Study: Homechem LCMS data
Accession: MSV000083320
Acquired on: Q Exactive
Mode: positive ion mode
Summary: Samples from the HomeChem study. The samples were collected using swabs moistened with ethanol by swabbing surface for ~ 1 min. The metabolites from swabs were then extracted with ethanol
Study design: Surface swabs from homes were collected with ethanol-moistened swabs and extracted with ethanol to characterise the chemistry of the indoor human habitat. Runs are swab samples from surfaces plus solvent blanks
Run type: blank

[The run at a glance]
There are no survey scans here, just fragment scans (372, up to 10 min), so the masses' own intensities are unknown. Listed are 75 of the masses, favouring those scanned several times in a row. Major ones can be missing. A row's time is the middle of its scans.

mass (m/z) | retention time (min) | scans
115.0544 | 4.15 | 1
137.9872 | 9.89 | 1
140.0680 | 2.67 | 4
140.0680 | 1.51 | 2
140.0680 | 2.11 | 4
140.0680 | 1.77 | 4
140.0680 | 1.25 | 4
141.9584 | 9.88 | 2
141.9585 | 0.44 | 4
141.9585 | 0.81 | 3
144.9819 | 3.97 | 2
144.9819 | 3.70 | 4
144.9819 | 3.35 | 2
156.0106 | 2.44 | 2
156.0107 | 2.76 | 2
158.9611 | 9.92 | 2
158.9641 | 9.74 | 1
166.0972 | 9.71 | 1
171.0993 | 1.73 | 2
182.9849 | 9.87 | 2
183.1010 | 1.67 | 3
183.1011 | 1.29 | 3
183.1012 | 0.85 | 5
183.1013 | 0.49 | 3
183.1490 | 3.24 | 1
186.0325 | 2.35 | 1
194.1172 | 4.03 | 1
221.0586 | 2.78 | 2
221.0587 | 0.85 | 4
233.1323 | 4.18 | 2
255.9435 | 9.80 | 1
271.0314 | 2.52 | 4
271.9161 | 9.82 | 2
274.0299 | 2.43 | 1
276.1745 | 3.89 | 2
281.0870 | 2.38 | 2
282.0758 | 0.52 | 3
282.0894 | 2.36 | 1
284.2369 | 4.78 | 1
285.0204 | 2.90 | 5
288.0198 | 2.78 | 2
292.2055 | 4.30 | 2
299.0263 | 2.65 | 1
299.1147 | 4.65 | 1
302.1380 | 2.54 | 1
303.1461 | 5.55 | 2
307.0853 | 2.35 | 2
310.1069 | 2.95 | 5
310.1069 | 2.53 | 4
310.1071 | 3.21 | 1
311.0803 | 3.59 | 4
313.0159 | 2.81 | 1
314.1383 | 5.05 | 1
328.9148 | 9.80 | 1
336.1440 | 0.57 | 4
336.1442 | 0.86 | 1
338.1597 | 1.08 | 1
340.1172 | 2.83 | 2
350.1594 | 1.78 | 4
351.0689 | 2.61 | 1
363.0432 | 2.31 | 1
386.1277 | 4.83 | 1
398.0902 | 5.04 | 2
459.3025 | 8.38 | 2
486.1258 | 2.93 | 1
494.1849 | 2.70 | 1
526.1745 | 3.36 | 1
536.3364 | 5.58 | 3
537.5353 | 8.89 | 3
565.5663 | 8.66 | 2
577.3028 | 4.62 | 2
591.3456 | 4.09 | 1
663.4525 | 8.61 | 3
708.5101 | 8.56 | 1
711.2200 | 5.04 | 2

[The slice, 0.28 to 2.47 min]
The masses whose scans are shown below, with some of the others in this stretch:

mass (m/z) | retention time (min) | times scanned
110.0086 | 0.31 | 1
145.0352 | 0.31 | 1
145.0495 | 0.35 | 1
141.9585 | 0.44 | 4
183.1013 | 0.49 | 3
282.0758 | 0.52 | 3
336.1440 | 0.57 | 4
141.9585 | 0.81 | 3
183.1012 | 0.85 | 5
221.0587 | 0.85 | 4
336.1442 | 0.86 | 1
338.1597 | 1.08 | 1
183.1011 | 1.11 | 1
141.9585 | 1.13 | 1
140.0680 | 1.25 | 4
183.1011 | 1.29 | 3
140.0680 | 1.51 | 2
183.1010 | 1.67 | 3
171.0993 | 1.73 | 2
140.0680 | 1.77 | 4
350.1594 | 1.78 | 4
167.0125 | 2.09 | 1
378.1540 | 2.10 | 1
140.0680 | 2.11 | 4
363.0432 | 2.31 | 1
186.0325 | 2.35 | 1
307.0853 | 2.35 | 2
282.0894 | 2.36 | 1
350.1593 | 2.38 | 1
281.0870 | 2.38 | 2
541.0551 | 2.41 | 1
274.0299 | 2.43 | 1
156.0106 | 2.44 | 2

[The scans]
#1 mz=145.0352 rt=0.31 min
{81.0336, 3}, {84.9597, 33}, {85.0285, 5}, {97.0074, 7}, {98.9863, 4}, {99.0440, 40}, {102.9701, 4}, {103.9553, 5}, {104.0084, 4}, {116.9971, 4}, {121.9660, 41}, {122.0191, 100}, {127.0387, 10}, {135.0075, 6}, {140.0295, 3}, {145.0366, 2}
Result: Fragments with one fitting formula: 99.0440 C5H7O2+, 85.0285 C4H5O2+.

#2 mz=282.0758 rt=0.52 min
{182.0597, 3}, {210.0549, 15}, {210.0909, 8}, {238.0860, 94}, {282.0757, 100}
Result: Ion C16H12NO4+, likely [M+H]+ of C16H11NO4; structure open.
Peak formulas, by exact mass: 210.0549 C13H8NO2+ (C3H4O2 lost); 210.0909 C14H12NO+ (C2O3 lost); 238.0860 C15H12NO2+ (CO2 lost); 282.0757 C16H12NO4+ (precursor)

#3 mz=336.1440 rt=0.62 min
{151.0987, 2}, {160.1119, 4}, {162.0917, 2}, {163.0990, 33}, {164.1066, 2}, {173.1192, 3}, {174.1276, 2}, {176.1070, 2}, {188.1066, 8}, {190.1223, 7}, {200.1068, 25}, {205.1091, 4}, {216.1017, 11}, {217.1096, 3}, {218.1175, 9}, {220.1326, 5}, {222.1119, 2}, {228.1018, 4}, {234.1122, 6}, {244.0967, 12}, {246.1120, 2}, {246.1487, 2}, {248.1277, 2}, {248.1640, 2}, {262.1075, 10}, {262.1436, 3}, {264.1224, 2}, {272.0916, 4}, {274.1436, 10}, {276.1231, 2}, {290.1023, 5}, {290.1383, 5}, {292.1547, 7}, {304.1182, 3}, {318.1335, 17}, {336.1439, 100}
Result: Ion C17H22NO6+, likely [M+H]+ of C17H21NO6; structure open.
Peak formulas, by exact mass: 160.1119 C11H14N+; 162.0917 C10H12NO+; 163.0990 C10H13NO+•; 164.1066 C10H14NO+; 174.1276 C12H16N+; 176.1070 C11H14NO+; 188.1066 C12H14NO+; 190.1223 C12H16NO+; 200.1068 C13H14NO+; 205.1091 C12H15NO2+•; 216.1017 C13H14NO2+; 218.1175 C13H16NO2+; 220.1326 C13H18NO2+; 222.1119 C12H16NO3+; 228.1018 C14H14NO2+; 234.1122 C13H16NO3+; 244.0967 C14H14NO3+ (C3H8O3 lost); 246.1120 C14H16NO3+ (C3H6O3 lost); 246.1487 C15H20NO2+ (C2H2O4 lost); 248.1277 C14H18NO3+ (C3H4O3 lost); 248.1640 C15H22NO2+ (C2O4 lost); 262.1075 C14H16NO4+ (C3H6O2 lost); 262.1436 C15H20NO3+ (C2H2O3 lost); 264.1224 C14H18NO4+ (C3H4O2 lost); 272.0916 C15H14NO4+; 274.1436 C16H20NO3+ (CH2O3 lost); 276.1231 C15H18NO4+ (C2H4O2 lost); 290.1023 C15H16NO5+ (C2H6O lost); 290.1383 C16H20NO4+ (CH2O2 lost); 292.1547 C16H22NO4+ (CO2 lost); 304.1182 C16H18NO5+ (CH4O lost); 318.1335 C17H20NO5+ (H2O lost); 336.1439 C17H22NO6+ (precursor)

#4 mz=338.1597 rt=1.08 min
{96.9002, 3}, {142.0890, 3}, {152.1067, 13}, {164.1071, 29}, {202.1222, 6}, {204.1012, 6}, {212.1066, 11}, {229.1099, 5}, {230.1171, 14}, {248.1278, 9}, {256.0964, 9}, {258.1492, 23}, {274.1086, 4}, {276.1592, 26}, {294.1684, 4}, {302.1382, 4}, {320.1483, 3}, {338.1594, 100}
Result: Formula only (level 4): C17H23NO6, [M+H]+.
Peak formulas, by exact mass: 152.1067 C9H14NO+; 164.1071 C10H14NO+; 202.1222 C13H16NO+; 204.1012 C12H14NO2+; 212.1066 C14H14NO+; 229.1099 C14H15NO2+•; 230.1171 C14H16NO2+; 248.1278 C14H18NO3+ (C3H6O3 lost); 256.0964 C15H14NO3+; 258.1492 C16H20NO2+ (CH4O4 lost); 276.1592 C16H22NO3+ (CH2O3 lost); 302.1382 C17H20NO4+ (2 H2O lost); 320.1483 C17H22NO5+ (H2O lost); 338.1594 C17H24NO6+ (precursor)

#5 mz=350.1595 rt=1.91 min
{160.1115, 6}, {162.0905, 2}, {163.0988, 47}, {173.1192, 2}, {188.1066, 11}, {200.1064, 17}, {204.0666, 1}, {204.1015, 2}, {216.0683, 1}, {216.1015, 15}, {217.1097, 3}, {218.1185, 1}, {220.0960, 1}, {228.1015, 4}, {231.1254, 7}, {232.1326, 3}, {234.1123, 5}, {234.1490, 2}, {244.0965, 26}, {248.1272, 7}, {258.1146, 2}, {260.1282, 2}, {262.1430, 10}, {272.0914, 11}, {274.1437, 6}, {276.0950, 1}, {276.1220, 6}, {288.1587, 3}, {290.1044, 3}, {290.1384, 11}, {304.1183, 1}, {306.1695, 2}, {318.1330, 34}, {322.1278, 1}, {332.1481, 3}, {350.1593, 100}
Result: Ion C18H24NO6+, likely [M+H]+ of C18H23NO6; structure open.
Peak formulas, by exact mass: 160.1115 C11H14N+; 162.0905 C10H12NO+; 163.0988 C10H13NO+•; 188.1066 C12H14NO+; 200.1064 C13H14NO+; 204.1015 C12H14NO2+; 216.1015 C13H14NO2+; 228.1015 C14H14NO2+; 231.1254 C14H17NO2+•; 232.1326 C14H18NO2+; 234.1123 C13H16NO3+; 234.1490 C14H20NO2+; 244.0965 C14H14NO3+; 248.1272 C14H18NO3+; 260.1282 C15H18NO3+ (C3H6O3 lost); 262.1430 C15H20NO3+ (C3H4O3 lost); 272.0914 C15H14NO4+; 274.1437 C16H20NO3+ (C2H4O3 lost); 276.1220 C15H18NO4+ (C3H6O2 lost); 288.1587 C17H22NO3+ (CH2O3 lost); 290.1384 C16H20NO4+ (C2H4O2 lost); 306.1695 C17H24NO4+ (CO2 lost); 318.1330 C17H20NO5+ (CH4O lost); 332.1481 C18H22NO5+ (H2O lost); 350.1593 C18H24NO6+ (precursor)

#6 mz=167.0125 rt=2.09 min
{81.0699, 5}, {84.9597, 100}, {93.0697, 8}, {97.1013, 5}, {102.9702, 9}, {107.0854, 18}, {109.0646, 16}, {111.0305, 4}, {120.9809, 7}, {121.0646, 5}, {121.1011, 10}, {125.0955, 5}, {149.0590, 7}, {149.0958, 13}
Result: Probably not a sample metabolite as such: calcium adduct ion, CaC5H7N2O2+.

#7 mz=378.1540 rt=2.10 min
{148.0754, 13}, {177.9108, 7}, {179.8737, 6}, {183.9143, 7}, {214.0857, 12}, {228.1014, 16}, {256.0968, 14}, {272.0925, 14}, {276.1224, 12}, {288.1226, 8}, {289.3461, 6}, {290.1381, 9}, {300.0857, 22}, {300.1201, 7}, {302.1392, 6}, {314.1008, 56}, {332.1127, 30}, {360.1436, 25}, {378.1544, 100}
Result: Tentative composition C19H24NO7+.
Peak formulas, by exact mass: 148.0754 C9H10NO+; 214.0857 C13H12NO2+; 228.1014 C14H14NO2+; 256.0968 C15H14NO3+; 276.1224 C15H18NO4+; 288.1226 C16H18NO4+ (C3H6O3 lost); 290.1381 C16H20NO4+ (C3H4O3 lost); 300.0857 C16H14NO5+; 300.1201 C14H20O7+•; 302.1392 C17H20NO4+ (C2H4O3 lost); 332.1127 C17H18NO6+ (C2H6O lost); 360.1436 C19H22NO6+ (H2O lost); 378.1544 C19H24NO7+ (precursor)

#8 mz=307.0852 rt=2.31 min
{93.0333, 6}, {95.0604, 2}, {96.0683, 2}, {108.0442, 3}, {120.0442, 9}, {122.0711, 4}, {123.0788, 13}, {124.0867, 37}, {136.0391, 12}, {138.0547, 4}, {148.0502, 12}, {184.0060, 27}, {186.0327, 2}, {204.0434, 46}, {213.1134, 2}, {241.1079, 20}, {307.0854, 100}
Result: Likely Cc1cc(C)nc(NS(=O)(=O)c2ccc(NC=O)cc2)n1 (C13H14N4O3S, [M+H]+). Likely class: Benzene and substituted derivatives.
Structure candidates for C13H14N4O3S [M+H]+, most likely first: Cc1cc(C)nc(NS(=O)(=O)c2ccc(NC=O)cc2)n1, p=73%; not listed, p=27%
Peak formulas, by exact mass: 93.0333 C6H5O+; 95.0604 C5H7N2+; 108.0442 C6H6NO+; 120.0442 C7H6NO+ (*c1ccc(NC=O)cc1); 122.0711 C6H8N3+ (*Nc1nc(C)cc(C)n1); 123.0788 C6H9N3+•; 124.0867 C6H10N3+ (*Nc1nc(C)cc(C)n1); 136.0391 C7H6NO2+; 138.0547 C7H8NO2+; 148.0502 C7H6N3O+; 184.0060 C7H6NO3S+ (*S(=O)(=O)c1ccc(NC=O)cc1); 204.0434 C6H10N3O3S+; 241.1079 C13H13N4O+ (H2O2S lost); 307.0854 C13H15N4O3S+ (precursor)

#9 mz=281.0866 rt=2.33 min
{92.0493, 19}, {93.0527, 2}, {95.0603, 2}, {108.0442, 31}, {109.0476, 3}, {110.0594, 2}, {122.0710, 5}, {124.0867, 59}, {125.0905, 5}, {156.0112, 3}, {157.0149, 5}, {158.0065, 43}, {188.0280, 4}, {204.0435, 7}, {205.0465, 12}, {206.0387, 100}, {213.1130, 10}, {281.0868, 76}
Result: Fragments with one fitting formula: 124.0867 C6H10N3+, 122.0710 C6H8N3+, 108.0442 C6H6NO+, 92.0493 C6H6N+.

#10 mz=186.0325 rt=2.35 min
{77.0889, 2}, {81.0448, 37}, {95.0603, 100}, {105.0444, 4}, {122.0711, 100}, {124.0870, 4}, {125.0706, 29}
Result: Composition C6H8N3O2S+; not identified further.
Peak formulas, by exact mass: 81.0448 C4H5N2+; 95.0603 C5H7N2+ (CHNO2S lost); 105.0444 C6H5N2+ (H3NO2S lost); 122.0711 C6H8N3+ (O2S lost)

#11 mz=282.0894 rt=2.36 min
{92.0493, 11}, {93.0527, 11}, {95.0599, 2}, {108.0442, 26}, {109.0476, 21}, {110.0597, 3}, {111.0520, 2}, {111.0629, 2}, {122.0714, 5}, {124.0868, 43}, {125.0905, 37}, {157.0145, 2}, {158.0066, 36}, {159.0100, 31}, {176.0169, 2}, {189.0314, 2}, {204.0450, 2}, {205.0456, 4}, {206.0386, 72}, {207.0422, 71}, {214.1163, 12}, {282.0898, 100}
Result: Fragments with one fitting formula: 124.0868 C6H10N3+, 122.0714 C6H8N3+, 108.0442 C6H6NO+, 92.0493 C6H6N+.

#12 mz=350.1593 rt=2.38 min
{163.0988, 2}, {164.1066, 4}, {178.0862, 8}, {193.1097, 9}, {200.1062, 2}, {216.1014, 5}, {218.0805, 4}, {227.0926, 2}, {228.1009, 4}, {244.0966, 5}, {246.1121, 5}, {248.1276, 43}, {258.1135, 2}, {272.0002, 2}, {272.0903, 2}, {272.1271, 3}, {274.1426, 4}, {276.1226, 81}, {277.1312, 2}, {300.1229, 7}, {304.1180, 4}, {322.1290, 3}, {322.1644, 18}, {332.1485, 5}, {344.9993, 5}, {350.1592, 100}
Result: Ion C18H24NO6+, likely [M+H]+ of C18H23NO6; structure open.
Peak formulas, by exact mass: 164.1066 C10H14NO+; 178.0862 C10H12NO2+; 193.1097 C11H15NO2+•; 216.1014 C13H14NO2+; 218.0805 C12H12NO3+; 228.1009 C14H14NO2+; 244.0966 C14H14NO3+; 246.1121 C14H16NO3+; 248.1276 C14H18NO3+; 272.1271 C16H18NO3+ (C2H6O3 lost); 274.1426 C16H20NO3+ (C2H4O3 lost); 276.1226 C15H18NO4+ (C3H6O2 lost); 300.1229 C17H18NO4+; 304.1180 C16H18NO5+ (C2H6O lost); 322.1644 C17H24NO5+ (CO lost); 332.1485 C18H22NO5+ (H2O lost); 350.1592 C18H24NO6+ (precursor)

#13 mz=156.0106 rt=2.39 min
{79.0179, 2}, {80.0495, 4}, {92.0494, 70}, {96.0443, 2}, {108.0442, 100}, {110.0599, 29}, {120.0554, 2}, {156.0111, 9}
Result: [M+H-H2O]+ of C6H7NO3S: Sulfanilic acid, Nc1ccc(S(=O)(=O)O)cc1. Likely class: Benzene and substituted derivatives.
Structure candidates for C6H7NO3S [M+H-H2O]+, most likely first: Sulfanilic acid, Nc1ccc(S(=O)(=O)O)cc1, p=96%; not listed, p=4%
Peak formulas, by exact mass: 80.0495 C5H6N+ (CO2S lost); 92.0494 C6H6N+ (*c1ccc(N)cc1); 108.0442 C6H6NO+ (OS lost); 156.0111 C6H6NO2S+ (precursor)

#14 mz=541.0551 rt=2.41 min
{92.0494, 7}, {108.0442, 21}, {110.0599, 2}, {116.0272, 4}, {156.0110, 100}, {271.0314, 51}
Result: Possibly a dimer of the ion at 271.0314. Fragments with one fitting formula: 108.0442 C6H6NO+, 92.0494 C6H6N+.

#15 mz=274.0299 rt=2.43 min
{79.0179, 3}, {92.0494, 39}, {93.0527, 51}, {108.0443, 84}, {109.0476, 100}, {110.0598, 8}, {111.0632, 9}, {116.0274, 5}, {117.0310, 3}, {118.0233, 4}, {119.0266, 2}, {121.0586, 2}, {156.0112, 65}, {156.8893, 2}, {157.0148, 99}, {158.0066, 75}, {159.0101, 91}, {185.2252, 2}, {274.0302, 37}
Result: Fragments with one fitting formula: 108.0443 C6H6NO+, 92.0494 C6H6N+.

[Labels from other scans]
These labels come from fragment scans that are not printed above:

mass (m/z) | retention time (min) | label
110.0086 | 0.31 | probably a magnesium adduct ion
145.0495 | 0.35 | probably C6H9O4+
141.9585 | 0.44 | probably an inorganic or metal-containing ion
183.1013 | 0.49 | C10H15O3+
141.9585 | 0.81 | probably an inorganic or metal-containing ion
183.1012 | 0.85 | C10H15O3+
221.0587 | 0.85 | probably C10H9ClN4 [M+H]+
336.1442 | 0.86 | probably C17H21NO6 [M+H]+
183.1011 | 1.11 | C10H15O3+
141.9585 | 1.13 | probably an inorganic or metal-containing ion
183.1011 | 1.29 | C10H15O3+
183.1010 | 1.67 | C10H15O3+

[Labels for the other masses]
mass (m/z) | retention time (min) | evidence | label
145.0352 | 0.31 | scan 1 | unknown
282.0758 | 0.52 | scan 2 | probably C16H11NO4 [M+H]+
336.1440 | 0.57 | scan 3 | probably C17H21NO6 [M+H]+
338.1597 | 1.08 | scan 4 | probably C17H23NO6 [M+H]+
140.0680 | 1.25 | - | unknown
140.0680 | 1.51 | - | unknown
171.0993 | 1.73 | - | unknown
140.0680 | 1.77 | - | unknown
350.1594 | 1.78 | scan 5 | probably C18H23NO6 [M+H]+
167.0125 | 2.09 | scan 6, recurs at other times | probably a calcium adduct ion (perhaps background, or a peak's tail)
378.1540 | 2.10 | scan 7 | tentatively C19H24NO7+
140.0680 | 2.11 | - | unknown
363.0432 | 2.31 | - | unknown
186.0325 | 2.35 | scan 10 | C6H8N3O2S+
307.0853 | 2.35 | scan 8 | likely Cc1cc(C)nc(NS(=O)(=O)c2ccc(NC=O)cc2)n1, C13H14N4O3S [M+H]+
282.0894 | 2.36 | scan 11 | unknown
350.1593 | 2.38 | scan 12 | probably C18H23NO6 [M+H]+
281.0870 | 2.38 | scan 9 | unknown
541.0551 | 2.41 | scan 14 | unknown
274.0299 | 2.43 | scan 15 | unknown
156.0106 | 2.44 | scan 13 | Sulfanilic acid, C6H7NO3S [M+H-H2O]+, usually a lab contaminant